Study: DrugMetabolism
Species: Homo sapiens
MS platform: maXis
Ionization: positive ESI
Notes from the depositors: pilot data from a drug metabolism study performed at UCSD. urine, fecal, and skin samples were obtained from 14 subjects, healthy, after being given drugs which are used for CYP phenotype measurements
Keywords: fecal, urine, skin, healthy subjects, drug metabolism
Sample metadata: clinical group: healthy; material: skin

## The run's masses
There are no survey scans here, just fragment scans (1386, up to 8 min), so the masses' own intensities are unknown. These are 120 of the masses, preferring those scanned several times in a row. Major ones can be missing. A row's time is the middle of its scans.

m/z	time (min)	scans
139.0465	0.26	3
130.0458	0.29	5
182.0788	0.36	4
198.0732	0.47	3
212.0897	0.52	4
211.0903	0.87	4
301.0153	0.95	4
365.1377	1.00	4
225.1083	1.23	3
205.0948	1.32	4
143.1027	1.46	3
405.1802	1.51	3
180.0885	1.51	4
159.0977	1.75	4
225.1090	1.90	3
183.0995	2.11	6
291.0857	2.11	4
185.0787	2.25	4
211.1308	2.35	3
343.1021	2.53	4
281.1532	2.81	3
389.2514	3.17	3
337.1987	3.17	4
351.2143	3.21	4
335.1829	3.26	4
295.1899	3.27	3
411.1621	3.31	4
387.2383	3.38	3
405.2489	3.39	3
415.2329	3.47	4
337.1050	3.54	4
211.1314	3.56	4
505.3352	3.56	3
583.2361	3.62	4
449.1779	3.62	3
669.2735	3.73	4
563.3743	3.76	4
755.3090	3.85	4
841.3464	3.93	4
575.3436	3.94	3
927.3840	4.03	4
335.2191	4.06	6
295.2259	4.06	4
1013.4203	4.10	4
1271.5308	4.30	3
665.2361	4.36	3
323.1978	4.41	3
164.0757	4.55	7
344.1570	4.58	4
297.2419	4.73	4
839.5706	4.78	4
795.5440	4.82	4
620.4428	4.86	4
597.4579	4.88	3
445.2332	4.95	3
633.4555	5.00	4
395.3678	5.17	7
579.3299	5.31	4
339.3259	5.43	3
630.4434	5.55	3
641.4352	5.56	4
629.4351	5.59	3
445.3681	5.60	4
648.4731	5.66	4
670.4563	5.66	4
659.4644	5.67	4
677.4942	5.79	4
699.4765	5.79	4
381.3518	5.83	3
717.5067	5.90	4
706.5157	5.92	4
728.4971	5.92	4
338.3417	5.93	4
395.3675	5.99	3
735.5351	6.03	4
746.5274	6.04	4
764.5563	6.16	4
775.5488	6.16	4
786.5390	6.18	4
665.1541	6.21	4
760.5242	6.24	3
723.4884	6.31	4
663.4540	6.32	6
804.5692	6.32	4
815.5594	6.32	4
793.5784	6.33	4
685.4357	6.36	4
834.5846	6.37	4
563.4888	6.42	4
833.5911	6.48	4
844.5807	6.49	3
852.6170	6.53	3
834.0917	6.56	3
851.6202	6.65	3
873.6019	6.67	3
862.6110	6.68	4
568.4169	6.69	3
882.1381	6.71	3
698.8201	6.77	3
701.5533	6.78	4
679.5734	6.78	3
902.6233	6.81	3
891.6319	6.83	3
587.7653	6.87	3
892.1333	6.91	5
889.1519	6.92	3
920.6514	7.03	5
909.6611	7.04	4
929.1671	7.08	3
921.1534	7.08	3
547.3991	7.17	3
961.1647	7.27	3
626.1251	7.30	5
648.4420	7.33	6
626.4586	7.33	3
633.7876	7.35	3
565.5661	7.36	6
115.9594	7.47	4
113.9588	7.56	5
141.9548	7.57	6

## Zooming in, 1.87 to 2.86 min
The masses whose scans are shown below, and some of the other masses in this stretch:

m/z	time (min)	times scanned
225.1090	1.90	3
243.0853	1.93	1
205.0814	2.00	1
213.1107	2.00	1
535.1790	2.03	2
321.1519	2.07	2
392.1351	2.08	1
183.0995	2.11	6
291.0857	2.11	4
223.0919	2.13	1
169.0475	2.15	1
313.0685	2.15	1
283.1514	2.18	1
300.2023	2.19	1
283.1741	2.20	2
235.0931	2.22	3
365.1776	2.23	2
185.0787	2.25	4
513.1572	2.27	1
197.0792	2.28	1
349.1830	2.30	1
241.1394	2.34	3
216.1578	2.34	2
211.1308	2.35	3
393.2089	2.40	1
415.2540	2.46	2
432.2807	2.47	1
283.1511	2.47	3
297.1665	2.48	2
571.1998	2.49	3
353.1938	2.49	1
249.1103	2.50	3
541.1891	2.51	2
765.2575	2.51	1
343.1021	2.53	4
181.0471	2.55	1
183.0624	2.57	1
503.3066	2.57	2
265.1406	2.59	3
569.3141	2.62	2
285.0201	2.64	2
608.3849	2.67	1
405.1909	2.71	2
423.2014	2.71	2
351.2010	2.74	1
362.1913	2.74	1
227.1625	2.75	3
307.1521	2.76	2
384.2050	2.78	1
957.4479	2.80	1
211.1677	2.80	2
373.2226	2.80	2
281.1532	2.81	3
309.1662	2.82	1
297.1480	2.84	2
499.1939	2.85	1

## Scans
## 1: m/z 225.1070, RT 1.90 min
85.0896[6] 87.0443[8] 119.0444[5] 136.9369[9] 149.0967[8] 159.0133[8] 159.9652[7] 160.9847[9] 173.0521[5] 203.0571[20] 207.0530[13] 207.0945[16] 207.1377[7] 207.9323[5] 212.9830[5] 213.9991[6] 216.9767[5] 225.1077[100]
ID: Losses from the precursor: H2O to 207.0945. Fragments with one fitting formula: 87.0443 C4H7O2+.

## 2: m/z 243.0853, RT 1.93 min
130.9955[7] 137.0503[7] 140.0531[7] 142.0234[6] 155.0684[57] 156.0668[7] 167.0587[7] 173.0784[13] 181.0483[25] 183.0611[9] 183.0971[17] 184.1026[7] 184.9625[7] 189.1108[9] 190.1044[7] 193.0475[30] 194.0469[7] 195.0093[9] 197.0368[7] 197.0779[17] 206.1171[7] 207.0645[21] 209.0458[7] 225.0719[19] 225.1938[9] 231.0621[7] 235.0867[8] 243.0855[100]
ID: C11H15O6+; most likely C11H14O6 as [M+H]+. No structure assigned.

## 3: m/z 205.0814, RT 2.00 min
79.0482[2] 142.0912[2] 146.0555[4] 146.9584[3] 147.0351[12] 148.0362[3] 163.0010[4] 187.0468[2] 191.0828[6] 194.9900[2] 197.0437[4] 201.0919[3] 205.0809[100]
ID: Tentative composition C10H14NaO3+. This scan alone may not settle the call.

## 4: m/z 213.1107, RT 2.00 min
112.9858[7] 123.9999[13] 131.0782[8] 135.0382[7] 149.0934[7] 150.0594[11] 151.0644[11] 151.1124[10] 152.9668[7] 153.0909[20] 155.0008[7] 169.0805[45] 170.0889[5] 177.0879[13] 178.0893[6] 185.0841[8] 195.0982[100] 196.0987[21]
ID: Tentative composition C11H17O4+. This scan alone may not settle the call.

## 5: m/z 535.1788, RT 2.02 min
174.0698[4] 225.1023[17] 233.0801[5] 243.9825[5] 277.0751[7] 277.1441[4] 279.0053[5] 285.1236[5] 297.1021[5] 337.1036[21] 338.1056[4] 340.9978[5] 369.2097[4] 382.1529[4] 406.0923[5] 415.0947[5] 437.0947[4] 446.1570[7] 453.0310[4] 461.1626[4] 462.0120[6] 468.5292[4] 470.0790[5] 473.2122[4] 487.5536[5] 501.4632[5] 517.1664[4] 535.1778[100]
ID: Tentative composition C25H26F3N4O6+. This scan alone may not settle the call. (p = 0.79).
Peak formulas, by exact mass:
174.0698 = C11H9FN+
340.9978 = C13H4F3N2O6+
437.0947 = C20H16F3N2O6+ (loss of C5H10N2)
446.1570 = C24H23F3NO4+ (loss of CH3N3O2)
517.1664 = C25H24F3N4O5+ (loss of H2O)
535.1778 = precursor

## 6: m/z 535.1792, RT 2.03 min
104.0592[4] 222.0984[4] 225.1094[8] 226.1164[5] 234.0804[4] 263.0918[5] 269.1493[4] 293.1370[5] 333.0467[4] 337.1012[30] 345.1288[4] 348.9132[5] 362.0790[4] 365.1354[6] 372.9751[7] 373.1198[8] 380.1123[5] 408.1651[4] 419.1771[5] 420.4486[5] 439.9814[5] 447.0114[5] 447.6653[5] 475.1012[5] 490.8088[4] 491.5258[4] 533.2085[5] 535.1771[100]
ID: Tentative composition C25H26F3N4O6+. This scan alone may not settle the call. (p = 0.80).
Peak formulas, by exact mass:
408.1651 = C24H21F3N3+
535.1771 = precursor

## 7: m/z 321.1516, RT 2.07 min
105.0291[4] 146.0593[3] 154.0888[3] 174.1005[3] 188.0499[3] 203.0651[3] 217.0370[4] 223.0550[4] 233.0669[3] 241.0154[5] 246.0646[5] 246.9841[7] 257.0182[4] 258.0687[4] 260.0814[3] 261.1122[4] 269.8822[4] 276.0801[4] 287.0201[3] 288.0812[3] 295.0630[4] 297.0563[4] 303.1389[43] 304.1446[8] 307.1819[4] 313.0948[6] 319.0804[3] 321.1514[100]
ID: Losses from the precursor: H2O to 303.1389.

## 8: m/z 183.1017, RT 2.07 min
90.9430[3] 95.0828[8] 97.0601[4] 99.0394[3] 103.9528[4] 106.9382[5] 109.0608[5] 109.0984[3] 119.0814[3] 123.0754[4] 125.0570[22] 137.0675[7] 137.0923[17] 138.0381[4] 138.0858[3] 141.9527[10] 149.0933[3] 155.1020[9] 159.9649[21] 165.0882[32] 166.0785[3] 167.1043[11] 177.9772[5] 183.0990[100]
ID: Composition C10H15O3+; not identified further. This scan alone may not settle the call.

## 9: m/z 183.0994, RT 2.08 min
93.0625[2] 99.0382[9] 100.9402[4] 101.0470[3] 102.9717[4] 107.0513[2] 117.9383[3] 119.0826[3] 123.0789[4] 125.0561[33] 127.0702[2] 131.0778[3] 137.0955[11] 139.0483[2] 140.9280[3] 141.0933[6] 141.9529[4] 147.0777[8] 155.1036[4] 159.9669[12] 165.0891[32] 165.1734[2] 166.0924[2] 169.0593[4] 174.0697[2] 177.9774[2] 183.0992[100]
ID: Tentative composition C10H15O3+.

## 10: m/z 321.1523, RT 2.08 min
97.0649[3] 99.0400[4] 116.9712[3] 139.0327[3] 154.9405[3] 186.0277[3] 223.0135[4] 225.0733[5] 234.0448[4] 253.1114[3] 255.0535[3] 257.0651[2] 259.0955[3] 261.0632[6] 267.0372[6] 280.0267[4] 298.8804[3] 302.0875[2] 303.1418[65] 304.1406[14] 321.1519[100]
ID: Losses from the precursor: H2O to 303.1418.

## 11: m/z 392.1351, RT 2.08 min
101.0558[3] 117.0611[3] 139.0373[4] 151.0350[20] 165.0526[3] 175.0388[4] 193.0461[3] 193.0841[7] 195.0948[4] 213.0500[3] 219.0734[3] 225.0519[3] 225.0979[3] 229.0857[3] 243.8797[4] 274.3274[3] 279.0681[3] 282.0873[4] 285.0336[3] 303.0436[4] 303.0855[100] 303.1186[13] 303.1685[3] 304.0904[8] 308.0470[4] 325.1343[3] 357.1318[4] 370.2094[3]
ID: Tentative composition C19H22NO8+. This scan alone may not settle the call. (p = 0.73).
Peak formulas, by exact mass:
193.0841 = C11H13O3+
303.0855 = C16H15O6+ (loss of C3H7NO2)
303.1186 = C17H19O5+ (loss of C2H3NO3)

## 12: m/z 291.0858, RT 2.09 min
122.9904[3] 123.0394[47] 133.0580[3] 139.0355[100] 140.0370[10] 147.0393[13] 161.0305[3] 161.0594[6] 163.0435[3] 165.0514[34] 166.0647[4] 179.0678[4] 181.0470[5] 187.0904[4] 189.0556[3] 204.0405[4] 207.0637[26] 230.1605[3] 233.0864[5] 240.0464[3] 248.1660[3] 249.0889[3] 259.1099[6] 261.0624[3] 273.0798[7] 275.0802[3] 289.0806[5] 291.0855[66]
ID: Composition C15H15O6+; not identified further. This scan alone may not settle the call. Much of the strong signal is not assigned to this ion.

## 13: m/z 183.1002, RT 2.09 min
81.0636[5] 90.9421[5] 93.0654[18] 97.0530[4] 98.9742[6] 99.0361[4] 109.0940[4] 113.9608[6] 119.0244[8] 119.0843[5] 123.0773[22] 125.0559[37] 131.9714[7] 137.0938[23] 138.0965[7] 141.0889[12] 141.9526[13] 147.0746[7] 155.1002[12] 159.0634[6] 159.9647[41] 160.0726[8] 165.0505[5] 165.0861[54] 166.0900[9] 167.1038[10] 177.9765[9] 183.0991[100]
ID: Composition C10H15O3+; not identified further. This scan alone may not settle the call.

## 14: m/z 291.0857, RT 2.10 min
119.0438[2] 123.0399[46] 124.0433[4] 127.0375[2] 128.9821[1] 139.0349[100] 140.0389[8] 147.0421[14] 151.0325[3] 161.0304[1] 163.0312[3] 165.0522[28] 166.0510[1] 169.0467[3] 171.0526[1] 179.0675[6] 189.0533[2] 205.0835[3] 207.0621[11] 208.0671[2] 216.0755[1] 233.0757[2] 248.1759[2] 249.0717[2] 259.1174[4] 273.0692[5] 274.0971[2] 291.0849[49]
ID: Composition C15H15O6+; not identified further. This scan alone may not settle the call. Much of the strong signal is not assigned to this ion.

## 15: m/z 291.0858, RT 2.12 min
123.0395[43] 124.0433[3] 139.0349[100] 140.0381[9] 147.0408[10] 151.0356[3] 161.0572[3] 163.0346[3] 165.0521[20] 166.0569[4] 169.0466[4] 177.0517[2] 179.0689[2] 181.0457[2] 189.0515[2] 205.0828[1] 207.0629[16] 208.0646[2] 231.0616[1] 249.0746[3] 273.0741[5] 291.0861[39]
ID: Composition C15H15O6+; not identified further. This scan alone may not settle the call. Much of the strong signal is not assigned to this ion.

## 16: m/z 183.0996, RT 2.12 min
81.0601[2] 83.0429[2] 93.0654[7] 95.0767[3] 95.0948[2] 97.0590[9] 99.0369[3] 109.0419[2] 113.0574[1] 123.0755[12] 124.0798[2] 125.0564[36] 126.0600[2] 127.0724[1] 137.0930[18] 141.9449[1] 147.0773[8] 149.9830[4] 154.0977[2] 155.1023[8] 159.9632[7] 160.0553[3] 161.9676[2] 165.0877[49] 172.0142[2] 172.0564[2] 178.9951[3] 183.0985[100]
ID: Losses from the precursor: H2O to 165.0877, 2 H2O to 147.0773, CH2O2 to 137.0930. Candidate ion formulas, none certain: C8H16NaO3+, score 0.10.

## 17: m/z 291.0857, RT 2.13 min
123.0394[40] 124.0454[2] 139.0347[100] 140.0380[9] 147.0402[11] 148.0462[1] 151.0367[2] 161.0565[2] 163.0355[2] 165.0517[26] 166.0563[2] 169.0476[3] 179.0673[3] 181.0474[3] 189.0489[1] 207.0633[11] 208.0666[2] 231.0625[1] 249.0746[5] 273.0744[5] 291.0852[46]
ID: Composition C15H15O6+; not identified further. This scan alone may not settle the call. Much of the strong signal is not assigned to this ion.

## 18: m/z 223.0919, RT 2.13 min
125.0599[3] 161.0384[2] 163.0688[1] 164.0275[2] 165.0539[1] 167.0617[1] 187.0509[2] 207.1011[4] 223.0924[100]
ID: Tentative composition C10H16NaO4+. This scan alone may not settle the call.

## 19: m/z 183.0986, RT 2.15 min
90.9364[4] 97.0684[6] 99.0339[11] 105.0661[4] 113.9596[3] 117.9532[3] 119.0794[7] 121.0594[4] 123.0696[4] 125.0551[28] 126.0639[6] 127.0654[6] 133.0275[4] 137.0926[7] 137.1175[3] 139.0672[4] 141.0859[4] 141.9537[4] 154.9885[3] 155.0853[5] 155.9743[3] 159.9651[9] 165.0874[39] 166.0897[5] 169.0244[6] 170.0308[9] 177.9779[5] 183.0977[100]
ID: Tentative composition C8H16NaO3+. Another ion of the same compound would help confirm this.

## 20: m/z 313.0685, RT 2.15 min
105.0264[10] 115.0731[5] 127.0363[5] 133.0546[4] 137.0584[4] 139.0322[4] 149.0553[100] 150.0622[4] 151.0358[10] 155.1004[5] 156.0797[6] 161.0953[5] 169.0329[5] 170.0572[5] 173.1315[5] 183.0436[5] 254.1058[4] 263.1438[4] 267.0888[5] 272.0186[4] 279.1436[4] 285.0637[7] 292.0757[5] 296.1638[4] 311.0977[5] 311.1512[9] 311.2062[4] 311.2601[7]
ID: [M+Na]+ of C15H14O6; a weak lead is epicatechin, Oc1cc(O)c2c(c1)OC(c1ccc(O)c(O)c1)C(O)C2 or something close to it. Another ion of the same compound would help confirm this. (p = 0.51).
Peak formulas, by exact mass:
127.0363 = C4H8NaO3+
149.0553 = C7H10NaO2+
151.0358 = C6H8NaO3+
161.0953 = C11H13O+
183.0436 = C12H7O2+

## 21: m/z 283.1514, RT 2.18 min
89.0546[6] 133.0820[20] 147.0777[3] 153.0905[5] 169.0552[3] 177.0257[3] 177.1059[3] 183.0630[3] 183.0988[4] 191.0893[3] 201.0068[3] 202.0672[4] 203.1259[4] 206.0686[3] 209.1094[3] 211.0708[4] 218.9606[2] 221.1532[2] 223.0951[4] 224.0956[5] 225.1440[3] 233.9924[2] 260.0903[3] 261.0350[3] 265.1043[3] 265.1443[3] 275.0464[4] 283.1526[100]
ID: Tentative composition C15H23O5+. This scan alone may not settle the call.

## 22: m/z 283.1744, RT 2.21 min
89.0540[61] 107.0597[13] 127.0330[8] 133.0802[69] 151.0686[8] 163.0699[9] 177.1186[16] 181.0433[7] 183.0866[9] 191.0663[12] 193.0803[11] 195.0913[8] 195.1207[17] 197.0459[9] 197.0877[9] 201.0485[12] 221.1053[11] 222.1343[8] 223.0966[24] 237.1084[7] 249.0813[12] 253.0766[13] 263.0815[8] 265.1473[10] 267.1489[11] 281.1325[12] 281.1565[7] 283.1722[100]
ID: Composition C12H27O7+; not identified further. This scan alone may not settle the call.

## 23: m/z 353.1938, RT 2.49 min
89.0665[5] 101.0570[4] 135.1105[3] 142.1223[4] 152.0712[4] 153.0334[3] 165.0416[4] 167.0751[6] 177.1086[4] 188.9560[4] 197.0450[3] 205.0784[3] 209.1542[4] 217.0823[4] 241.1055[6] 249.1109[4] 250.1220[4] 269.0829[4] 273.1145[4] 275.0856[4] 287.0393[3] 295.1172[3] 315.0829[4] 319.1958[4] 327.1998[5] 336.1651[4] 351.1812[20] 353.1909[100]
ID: Losses from the precursor: NH3 to 336.1651. Fragments with one fitting formula: 135.1105 C5H15N2O2+. Candidate ion formulas, none certain: C20H25N4O2+, score 0.09.

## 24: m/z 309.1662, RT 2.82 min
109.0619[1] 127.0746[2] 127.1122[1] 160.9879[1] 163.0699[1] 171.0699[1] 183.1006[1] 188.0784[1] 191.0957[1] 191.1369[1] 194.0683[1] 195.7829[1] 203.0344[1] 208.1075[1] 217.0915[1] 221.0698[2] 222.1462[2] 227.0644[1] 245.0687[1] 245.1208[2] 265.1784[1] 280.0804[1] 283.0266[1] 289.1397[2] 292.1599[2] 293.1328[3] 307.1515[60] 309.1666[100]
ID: Tentative composition C15H26NaO5+.

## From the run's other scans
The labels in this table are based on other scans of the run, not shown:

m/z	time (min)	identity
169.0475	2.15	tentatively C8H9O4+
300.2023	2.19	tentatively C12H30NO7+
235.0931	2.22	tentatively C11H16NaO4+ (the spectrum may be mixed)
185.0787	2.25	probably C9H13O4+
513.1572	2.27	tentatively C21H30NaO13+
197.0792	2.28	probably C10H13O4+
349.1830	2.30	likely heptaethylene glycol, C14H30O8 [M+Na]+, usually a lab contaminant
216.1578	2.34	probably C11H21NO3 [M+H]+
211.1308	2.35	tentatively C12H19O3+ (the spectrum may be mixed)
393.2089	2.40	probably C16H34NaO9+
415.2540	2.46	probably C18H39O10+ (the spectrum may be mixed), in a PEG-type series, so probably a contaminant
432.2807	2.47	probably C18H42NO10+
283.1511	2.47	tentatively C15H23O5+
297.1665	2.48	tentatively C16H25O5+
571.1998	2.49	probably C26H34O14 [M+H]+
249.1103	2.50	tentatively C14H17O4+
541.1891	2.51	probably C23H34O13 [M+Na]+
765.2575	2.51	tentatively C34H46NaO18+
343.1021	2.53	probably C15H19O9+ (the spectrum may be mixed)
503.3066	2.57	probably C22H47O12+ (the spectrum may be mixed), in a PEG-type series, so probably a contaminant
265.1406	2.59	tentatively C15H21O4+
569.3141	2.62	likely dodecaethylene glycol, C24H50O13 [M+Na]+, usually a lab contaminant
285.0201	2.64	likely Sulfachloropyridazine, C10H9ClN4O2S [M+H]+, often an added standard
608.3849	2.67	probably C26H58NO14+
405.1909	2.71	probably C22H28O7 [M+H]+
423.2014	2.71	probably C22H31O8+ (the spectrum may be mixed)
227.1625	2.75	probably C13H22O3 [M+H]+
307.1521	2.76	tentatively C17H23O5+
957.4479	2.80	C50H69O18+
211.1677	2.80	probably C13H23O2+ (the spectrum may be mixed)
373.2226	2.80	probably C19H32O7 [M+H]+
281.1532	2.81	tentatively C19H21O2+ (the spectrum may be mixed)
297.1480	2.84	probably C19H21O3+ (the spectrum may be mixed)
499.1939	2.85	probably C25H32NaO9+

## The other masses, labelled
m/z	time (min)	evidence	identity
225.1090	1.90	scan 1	unknown
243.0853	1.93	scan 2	probably C11H14O6 [M+H]+
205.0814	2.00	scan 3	tentatively C10H14NaO3+
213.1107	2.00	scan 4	tentatively C11H17O4+
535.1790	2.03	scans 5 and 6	tentatively C25H26F3N4O6+
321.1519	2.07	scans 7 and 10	unknown
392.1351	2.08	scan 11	tentatively C19H22NO8+
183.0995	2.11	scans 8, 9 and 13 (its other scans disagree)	probably C10H15O3+
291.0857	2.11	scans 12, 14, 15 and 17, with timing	probably [M+H]+ of the molecule that gives 313.0685 (tentatively epicatechin or an isomer)
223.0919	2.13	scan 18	tentatively C10H16NaO4+
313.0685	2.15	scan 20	tentatively epicatechin or an isomer, C15H14O6 [M+Na]+
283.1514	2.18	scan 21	tentatively C15H23O5+
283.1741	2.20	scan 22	probably C12H27O7+, in a PEG-type series, so probably a contaminant
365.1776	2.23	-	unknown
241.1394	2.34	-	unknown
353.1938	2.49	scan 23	unknown
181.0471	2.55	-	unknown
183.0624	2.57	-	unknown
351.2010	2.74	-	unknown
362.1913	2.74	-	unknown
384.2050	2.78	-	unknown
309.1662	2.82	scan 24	tentatively C15H26NaO5+

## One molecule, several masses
- At 2.15 min, 2 masses probably come from one molecule, tentatively epicatechin or an isomer (C15H14O6): 313.0685 [M+Na]+ and 291.0857 [M+H]+.